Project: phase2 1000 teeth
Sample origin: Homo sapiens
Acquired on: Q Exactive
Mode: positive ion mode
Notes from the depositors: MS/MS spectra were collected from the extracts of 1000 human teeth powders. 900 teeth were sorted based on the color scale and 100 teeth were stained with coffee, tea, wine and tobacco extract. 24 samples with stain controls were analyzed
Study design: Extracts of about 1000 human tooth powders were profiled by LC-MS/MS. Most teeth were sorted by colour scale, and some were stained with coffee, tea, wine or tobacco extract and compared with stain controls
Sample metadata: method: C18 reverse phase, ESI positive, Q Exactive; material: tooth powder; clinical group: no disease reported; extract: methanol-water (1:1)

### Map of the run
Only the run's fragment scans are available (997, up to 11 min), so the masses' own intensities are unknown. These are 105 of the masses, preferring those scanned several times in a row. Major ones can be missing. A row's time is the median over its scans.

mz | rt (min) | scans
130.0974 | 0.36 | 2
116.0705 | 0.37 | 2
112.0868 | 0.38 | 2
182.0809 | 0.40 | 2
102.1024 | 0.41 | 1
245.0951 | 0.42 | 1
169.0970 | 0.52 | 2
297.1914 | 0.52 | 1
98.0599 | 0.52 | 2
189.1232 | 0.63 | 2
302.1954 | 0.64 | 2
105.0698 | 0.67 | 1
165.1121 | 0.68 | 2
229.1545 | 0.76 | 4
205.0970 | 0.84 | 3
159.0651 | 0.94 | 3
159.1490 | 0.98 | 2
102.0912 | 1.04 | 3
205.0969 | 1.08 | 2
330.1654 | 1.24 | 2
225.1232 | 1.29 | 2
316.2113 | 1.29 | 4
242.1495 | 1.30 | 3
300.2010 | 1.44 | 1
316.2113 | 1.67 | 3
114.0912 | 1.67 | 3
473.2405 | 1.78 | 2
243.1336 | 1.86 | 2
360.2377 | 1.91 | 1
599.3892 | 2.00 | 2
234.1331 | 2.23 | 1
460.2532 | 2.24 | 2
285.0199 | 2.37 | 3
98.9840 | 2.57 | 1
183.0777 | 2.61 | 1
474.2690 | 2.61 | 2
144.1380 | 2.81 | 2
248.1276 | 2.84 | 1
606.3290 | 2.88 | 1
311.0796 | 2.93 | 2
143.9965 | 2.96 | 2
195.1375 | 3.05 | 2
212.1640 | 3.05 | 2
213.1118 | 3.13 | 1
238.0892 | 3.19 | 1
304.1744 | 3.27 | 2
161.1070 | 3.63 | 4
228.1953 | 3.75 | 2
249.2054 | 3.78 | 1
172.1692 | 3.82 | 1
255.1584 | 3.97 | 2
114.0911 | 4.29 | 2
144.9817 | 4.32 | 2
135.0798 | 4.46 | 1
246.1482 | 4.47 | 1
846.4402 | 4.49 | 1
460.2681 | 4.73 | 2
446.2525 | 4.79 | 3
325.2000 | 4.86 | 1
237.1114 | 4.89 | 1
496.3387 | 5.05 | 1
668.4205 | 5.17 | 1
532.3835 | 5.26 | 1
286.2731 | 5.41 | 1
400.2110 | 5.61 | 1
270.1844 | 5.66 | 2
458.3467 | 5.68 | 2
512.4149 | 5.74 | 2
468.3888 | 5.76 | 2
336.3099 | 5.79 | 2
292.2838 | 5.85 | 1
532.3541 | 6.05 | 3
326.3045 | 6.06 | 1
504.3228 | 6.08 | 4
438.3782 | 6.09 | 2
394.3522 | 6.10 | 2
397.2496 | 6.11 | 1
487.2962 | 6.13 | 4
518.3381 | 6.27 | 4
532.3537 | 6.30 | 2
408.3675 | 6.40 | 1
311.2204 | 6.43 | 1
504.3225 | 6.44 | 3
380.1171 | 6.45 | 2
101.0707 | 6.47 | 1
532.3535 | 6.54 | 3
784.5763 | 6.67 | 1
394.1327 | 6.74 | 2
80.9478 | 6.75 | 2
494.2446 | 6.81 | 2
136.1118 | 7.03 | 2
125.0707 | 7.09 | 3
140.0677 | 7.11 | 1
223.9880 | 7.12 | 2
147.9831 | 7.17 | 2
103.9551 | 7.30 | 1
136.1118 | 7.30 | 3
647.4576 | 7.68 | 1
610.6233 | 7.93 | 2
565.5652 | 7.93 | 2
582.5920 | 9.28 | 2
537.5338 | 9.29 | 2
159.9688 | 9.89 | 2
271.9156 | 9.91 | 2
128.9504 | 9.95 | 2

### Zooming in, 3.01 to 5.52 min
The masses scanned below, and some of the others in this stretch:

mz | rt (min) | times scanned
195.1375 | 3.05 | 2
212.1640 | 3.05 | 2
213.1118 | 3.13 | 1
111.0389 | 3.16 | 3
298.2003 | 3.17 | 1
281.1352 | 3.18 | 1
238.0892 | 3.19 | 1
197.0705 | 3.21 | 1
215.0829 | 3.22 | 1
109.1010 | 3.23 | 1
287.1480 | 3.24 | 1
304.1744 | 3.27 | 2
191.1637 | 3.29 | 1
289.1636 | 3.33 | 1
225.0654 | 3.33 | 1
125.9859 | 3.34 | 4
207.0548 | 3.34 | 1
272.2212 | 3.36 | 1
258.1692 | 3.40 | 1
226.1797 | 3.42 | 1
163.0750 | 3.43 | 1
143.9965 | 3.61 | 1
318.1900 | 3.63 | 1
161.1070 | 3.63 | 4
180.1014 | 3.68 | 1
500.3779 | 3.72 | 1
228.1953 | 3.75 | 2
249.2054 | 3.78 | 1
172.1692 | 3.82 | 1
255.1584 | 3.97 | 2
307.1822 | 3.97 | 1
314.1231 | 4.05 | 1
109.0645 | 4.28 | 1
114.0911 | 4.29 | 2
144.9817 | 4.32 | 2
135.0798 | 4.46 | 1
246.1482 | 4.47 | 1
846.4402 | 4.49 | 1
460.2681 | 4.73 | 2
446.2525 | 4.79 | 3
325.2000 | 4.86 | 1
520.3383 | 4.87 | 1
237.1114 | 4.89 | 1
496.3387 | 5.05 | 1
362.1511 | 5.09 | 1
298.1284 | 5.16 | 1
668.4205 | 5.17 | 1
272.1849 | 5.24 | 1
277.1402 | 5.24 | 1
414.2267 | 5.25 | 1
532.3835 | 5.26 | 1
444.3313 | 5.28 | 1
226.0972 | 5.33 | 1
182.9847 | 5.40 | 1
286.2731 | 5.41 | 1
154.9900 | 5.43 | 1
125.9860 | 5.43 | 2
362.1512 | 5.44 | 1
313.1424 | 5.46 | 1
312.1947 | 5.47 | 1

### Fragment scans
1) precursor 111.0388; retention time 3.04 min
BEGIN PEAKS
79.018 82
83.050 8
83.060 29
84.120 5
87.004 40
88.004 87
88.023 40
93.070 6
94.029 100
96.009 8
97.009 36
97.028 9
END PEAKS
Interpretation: No annotation.

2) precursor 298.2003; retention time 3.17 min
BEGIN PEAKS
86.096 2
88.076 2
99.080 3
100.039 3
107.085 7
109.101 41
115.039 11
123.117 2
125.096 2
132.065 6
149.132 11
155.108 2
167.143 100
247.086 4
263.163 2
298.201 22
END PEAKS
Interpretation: Tentative composition C16H28NO4+.
Fragment ions: m/z 107.085 C8H11+; m/z 109.101 C8H13+; m/z 115.039 C5H7O3+; m/z 132.065 C5H10NO3+; m/z 149.132 C11H17+; m/z 167.143 C11H19O+; m/z 298.201 C16H28NO4+ precursor

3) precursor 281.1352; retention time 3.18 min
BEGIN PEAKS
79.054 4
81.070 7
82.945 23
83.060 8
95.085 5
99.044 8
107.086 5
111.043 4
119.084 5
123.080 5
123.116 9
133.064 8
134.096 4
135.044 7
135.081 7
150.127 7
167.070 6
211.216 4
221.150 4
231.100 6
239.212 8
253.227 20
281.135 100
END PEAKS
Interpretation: The ion is C13H22NaO5+. This ion alone may not settle the call.

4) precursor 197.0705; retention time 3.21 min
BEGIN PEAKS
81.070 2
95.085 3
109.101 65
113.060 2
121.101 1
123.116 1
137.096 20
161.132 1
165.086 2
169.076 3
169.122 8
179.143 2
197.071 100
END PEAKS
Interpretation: Tentative composition C12H9N2O+. This ion alone may not settle the call.

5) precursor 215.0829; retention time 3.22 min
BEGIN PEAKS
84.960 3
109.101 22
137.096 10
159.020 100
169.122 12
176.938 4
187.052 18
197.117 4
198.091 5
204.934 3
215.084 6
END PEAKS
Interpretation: [M+H]+ of C10H15O3P; best candidate, uncertain: diethoxyphosphorylbenzene, CCOP(=O)(OCC)c1ccccc1.
Possible structures for C10H15O3P [M+H]+ (probability): diethoxyphosphorylbenzene, CCOP(=O)(OCC)c1ccccc1 53%; other 47%
Fragment ions: m/z 109.101 C8H13+; m/z 159.020 C6H8O3P+; m/z 187.052 C8H12O3P+; m/z 215.084 C10H16O3P+ precursor

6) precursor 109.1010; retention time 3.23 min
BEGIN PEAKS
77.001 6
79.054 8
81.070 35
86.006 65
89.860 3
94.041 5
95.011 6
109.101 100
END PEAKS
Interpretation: The ion is C8H13+. A better scan would help confirm this.

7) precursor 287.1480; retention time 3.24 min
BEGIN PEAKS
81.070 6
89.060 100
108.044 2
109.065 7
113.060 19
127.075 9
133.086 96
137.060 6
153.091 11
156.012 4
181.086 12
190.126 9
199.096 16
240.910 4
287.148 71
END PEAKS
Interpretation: Tentative composition C14H23O6+. The call may need more than this one scan.
Fragment ions: m/z 81.070 C6H9+; m/z 89.060 C4H9O2+; m/z 109.065 C7H9O+; m/z 113.060 C6H9O2+; m/z 127.075 C7H11O2+; m/z 133.086 C6H13O3+; m/z 137.060 C8H9O2+; m/z 153.091 C9H13O2+; m/z 181.086 C10H13O3+; m/z 199.096 C10H15O4+; m/z 287.148 C14H23O6+ precursor

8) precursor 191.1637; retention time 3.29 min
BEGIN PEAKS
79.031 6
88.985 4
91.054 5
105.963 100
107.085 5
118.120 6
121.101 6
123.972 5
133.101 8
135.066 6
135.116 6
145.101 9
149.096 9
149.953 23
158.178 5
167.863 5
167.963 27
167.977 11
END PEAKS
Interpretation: No annotation.

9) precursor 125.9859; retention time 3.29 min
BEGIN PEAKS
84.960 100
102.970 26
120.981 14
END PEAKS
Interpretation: Likely calcium adduct ion: CaC3H4NO2+.

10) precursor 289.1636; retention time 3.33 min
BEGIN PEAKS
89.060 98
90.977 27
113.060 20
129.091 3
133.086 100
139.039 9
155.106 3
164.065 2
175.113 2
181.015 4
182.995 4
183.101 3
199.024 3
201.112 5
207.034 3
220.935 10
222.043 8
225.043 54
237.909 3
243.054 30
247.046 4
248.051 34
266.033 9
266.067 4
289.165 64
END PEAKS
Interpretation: Likely formula C14H24O6 ([M+H]+, ion C14H25O6+). Likely class: Carboxylic acids and derivatives. A better scan would help confirm this.
Fragment ions: m/z 89.060 C4H9O2+; m/z 113.060 C6H9O2+; m/z 133.086 C6H13O3+; m/z 139.039 C7H7O3+; m/z 201.112 C10H17O4+; m/z 289.165 C14H25O6+ precursor

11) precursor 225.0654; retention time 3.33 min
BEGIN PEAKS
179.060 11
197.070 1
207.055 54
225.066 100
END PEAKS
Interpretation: [M+H]+ of C13H8N2O2, probably phenazine-1-carboxylic acid, O=C(O)c1cccc2nc3ccccc3nc12.
Possible structures for C13H8N2O2 [M+H]+ (probability): phenazine-1-carboxylic acid, O=C(O)c1cccc2nc3ccccc3nc12 90%; other 10%
Fragment ions: m/z 179.060 C12H7N2+; m/z 207.055 C13H7N2O+; m/z 225.066 C13H9N2O2+ precursor

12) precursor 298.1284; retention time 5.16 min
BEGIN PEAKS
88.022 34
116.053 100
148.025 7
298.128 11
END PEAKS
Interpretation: Tentative composition C15H24NOS2+.
Fragment ions: m/z 88.022 C3H6NS+; m/z 116.053 C5H10NS+; m/z 148.025 C5H10NS2+; m/z 298.128 C15H24NOS2+ precursor

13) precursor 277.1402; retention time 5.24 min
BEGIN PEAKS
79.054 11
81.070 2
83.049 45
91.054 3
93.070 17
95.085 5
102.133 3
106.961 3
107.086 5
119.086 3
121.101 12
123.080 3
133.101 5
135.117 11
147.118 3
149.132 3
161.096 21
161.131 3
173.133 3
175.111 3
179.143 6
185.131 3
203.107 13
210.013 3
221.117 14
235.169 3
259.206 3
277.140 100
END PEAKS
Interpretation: Likely formula C14H22O4 ([M+Na]+, ion C14H22NaO4+). A better scan would help confirm this.
Fragment ions: m/z 79.054 C6H7+; m/z 81.070 C6H9+; m/z 83.049 C5H7O+; m/z 91.054 C7H7+; m/z 93.070 C7H9+; m/z 95.085 C7H11+; m/z 107.086 C8H11+; m/z 119.086 C9H11+; m/z 121.101 C9H13+; m/z 123.080 C8H11O+; m/z 133.101 C10H13+; m/z 135.117 C10H15+; m/z 149.132 C11H17+; m/z 161.096 C11H13O+; m/z 161.131 C12H17+; m/z 173.133 C13H17+; m/z 175.111 C12H15O+; m/z 179.143 C12H19O+; m/z 203.107 C13H15O2+; m/z 221.117 C13H17O3+; m/z 277.140 C14H22NaO4+ precursor

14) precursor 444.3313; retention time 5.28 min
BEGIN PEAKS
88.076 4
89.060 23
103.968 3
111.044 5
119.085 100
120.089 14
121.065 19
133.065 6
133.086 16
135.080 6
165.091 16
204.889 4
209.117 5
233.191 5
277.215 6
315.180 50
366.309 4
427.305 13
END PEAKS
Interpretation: [M+NH4]+ of C24H42O6, probably CC(C)(C)CC(C)(C)c1ccc(OCCOCCOCCOCCOCCO)cc1.
Possible structures for C24H42O6 [M+NH4]+ (probability): CC(C)(C)CC(C)(C)c1ccc(OCCOCCOCCOCCOCCO)cc1 74%; other 26%
Fragment ions: m/z 111.044 C6H7O2+; m/z 119.085 C9H11+; m/z 121.065 C8H9O+; m/z 133.065 C9H9O+; m/z 135.080 C9H11O+; m/z 165.091 C10H13O2+; m/z 209.117 C12H17O3+; m/z 315.180 C16H27O6+; m/z 427.305 C24H43O6+

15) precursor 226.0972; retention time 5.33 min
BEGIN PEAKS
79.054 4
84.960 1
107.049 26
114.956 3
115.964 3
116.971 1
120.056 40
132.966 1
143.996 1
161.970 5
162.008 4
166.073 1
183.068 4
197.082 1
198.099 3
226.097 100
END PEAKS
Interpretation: [M+H]+ of C13H11N3O, probably Drometrizole, Cc1ccc(O)c(-n2nc3ccccc3n2)c1. A better scan would help confirm this.
Possible structures for C13H11N3O [M+H]+ (probability): Drometrizole, Cc1ccc(O)c(-n2nc3ccccc3n2)c1 81%; 3-(benzotriazol-2-yl)-4-methylphenol, Cc1ccc(O)cc1-n1nc2ccccc2n1 3%; other 16%
Fragment ions: m/z 79.054 C6H7+; m/z 107.049 C7H7O+; m/z 120.056 C6H6N3+; m/z 226.097 C13H12N3O+ precursor

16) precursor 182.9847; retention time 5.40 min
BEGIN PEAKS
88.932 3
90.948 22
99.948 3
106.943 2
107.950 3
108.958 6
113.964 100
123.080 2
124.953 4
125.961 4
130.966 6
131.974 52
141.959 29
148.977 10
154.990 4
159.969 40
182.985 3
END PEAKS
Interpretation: Likely iron adduct ion: FeC5H7N2O2+.

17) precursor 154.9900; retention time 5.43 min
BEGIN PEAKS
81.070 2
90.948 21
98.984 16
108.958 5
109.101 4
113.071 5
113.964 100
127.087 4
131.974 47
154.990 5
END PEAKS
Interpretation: Reads as inorganic or metal-containing ion.

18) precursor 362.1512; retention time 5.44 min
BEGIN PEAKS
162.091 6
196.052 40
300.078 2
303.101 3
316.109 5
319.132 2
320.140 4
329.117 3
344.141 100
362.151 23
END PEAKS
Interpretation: Likely formula C20H24ClNO3 ([M+H]+, ion C20H25ClNO3+).
Fragment ions: m/z 162.091 C10H12NO+; m/z 196.052 C10H11ClNO+; m/z 316.109 C18H19ClNO2+; m/z 320.140 C18H23ClNO2+; m/z 344.141 C20H23ClNO2+; m/z 362.151 C20H25ClNO3+ precursor

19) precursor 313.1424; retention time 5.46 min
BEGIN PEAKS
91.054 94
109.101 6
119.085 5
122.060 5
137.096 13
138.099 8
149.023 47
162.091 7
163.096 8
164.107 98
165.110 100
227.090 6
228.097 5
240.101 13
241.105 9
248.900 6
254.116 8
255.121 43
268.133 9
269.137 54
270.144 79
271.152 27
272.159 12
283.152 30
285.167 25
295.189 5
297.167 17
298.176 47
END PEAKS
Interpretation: Tentative composition C19H21O4+. A better scan would help confirm this.

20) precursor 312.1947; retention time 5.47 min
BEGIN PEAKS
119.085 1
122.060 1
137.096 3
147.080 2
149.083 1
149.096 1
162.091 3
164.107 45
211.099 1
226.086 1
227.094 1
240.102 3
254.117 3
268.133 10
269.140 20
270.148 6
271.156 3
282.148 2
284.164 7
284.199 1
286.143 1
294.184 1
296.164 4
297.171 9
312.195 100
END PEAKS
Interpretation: Tentatively CC1=CC(=O)C(C(C)C)=CC1=Nc1cc(C(C)C)c(O)cc1C or a related isomer (C20H25NO2, [M+H]+).
Possible structures for C20H25NO2 [M+H]+ (probability): CC1=CC(=O)C(C(C)C)=CC1=Nc1cc(C(C)C)c(O)cc1C 41%; other 59%
Fragment ions: m/z 137.096 C9H13O+; m/z 147.080 C10H11O+; m/z 162.091 C10H12NO+; m/z 164.107 C10H14NO+; m/z 240.102 C15H14NO2+; m/z 254.117 C16H16NO2+; m/z 268.133 C17H18NO2+; m/z 269.140 C17H19NO2+•; m/z 270.148 C17H20NO2+; m/z 284.164 C18H22NO2+; m/z 296.164 C19H22NO2+; m/z 297.171 C19H23NO2+•; m/z 312.195 C20H26NO2+ precursor

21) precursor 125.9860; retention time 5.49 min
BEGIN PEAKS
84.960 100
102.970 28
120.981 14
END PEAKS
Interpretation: Likely calcium adduct ion: CaC3H4NO2+.

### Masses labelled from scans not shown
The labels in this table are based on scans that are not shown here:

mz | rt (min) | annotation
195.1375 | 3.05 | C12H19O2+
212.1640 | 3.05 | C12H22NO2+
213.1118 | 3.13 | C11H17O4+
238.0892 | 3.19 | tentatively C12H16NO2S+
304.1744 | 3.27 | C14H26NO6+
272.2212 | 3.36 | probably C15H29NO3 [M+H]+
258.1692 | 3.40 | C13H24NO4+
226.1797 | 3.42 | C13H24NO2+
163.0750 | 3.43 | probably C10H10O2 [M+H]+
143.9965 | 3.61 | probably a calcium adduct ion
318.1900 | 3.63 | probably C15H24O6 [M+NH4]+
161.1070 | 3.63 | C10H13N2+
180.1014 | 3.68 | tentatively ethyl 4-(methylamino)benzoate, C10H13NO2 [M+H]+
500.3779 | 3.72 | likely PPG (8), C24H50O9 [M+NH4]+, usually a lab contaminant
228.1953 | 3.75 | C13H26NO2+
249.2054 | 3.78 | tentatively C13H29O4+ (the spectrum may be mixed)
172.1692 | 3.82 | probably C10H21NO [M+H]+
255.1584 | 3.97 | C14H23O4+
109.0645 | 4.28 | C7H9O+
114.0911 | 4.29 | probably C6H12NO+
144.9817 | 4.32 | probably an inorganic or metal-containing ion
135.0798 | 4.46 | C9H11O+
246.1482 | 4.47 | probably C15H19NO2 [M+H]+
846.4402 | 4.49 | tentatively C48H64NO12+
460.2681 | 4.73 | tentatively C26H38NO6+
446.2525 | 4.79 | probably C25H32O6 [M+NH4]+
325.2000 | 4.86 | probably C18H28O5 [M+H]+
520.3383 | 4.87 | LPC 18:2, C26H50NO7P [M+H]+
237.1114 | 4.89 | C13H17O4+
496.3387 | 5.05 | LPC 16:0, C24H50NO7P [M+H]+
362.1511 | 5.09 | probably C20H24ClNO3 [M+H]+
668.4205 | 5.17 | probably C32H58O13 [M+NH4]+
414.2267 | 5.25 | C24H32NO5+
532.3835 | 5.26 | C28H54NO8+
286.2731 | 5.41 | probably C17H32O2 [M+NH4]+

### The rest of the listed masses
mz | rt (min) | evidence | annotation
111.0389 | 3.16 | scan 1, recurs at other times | unknown (perhaps background, or a peak's tail)
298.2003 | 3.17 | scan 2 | tentatively C16H28NO4+
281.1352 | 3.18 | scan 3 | probably C13H22NaO5+
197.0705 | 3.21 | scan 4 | tentatively C12H9N2O+
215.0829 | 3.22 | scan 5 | tentatively diethoxyphosphorylbenzene, C10H15O3P [M+H]+
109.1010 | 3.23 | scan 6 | probably C8H13+
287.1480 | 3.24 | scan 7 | tentatively C14H23O6+
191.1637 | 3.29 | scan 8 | unknown
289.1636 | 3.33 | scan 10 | probably C14H24O6 [M+H]+
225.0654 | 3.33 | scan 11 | likely phenazine-1-carboxylic acid, C13H8N2O2 [M+H]+
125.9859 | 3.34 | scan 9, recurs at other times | probably a calcium adduct ion (perhaps background, or a peak's tail)
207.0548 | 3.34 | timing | probably [M+H-H2O]+ of the molecule that gives 225.0654 (likely phenazine-1-carboxylic acid)
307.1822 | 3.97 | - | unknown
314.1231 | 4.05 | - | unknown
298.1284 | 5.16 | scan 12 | tentatively C15H24NOS2+
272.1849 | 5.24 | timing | probably [M+NH4]+ of the molecule that gives 277.1402 (C14H22O4)
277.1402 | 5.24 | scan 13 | probably C14H22O4 [M+Na]+
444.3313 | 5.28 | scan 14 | likely CC(C)(C)CC(C)(C)c1ccc(OCCOCCOCCOCCOCCO)cc1, C24H42O6 [M+NH4]+, usually a lab contaminant
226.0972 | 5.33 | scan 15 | likely Drometrizole, C13H11N3O [M+H]+, usually a lab contaminant
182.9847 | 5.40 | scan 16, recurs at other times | probably an iron adduct ion (perhaps background, or a peak's tail)
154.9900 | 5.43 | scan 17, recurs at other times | probably an inorganic or metal-containing ion (perhaps background, or a peak's tail)
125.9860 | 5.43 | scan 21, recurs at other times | probably a calcium adduct ion (perhaps background, or a peak's tail)
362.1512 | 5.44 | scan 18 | probably C20H24ClNO3 [M+H]+
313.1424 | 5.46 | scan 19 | tentatively C19H21O4+
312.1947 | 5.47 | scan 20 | tentatively CC1=CC(=O)C(C(C)C)=CC1=Nc1cc(C(C)C)c(O)cc1C or an isomer, C20H25NO2 [M+H]+

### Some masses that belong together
- At 3.33 min, 2 masses probably come from one molecule, likely phenazine-1-carboxylic acid (C13H8N2O2): 225.0654 [M+H]+ and 207.0548 [M+H-H2O]+.
- At 5.24 min, 2 masses probably come from one molecule, C14H22O4: 277.1402 [M+Na]+ and 272.1849 [M+NH4]+.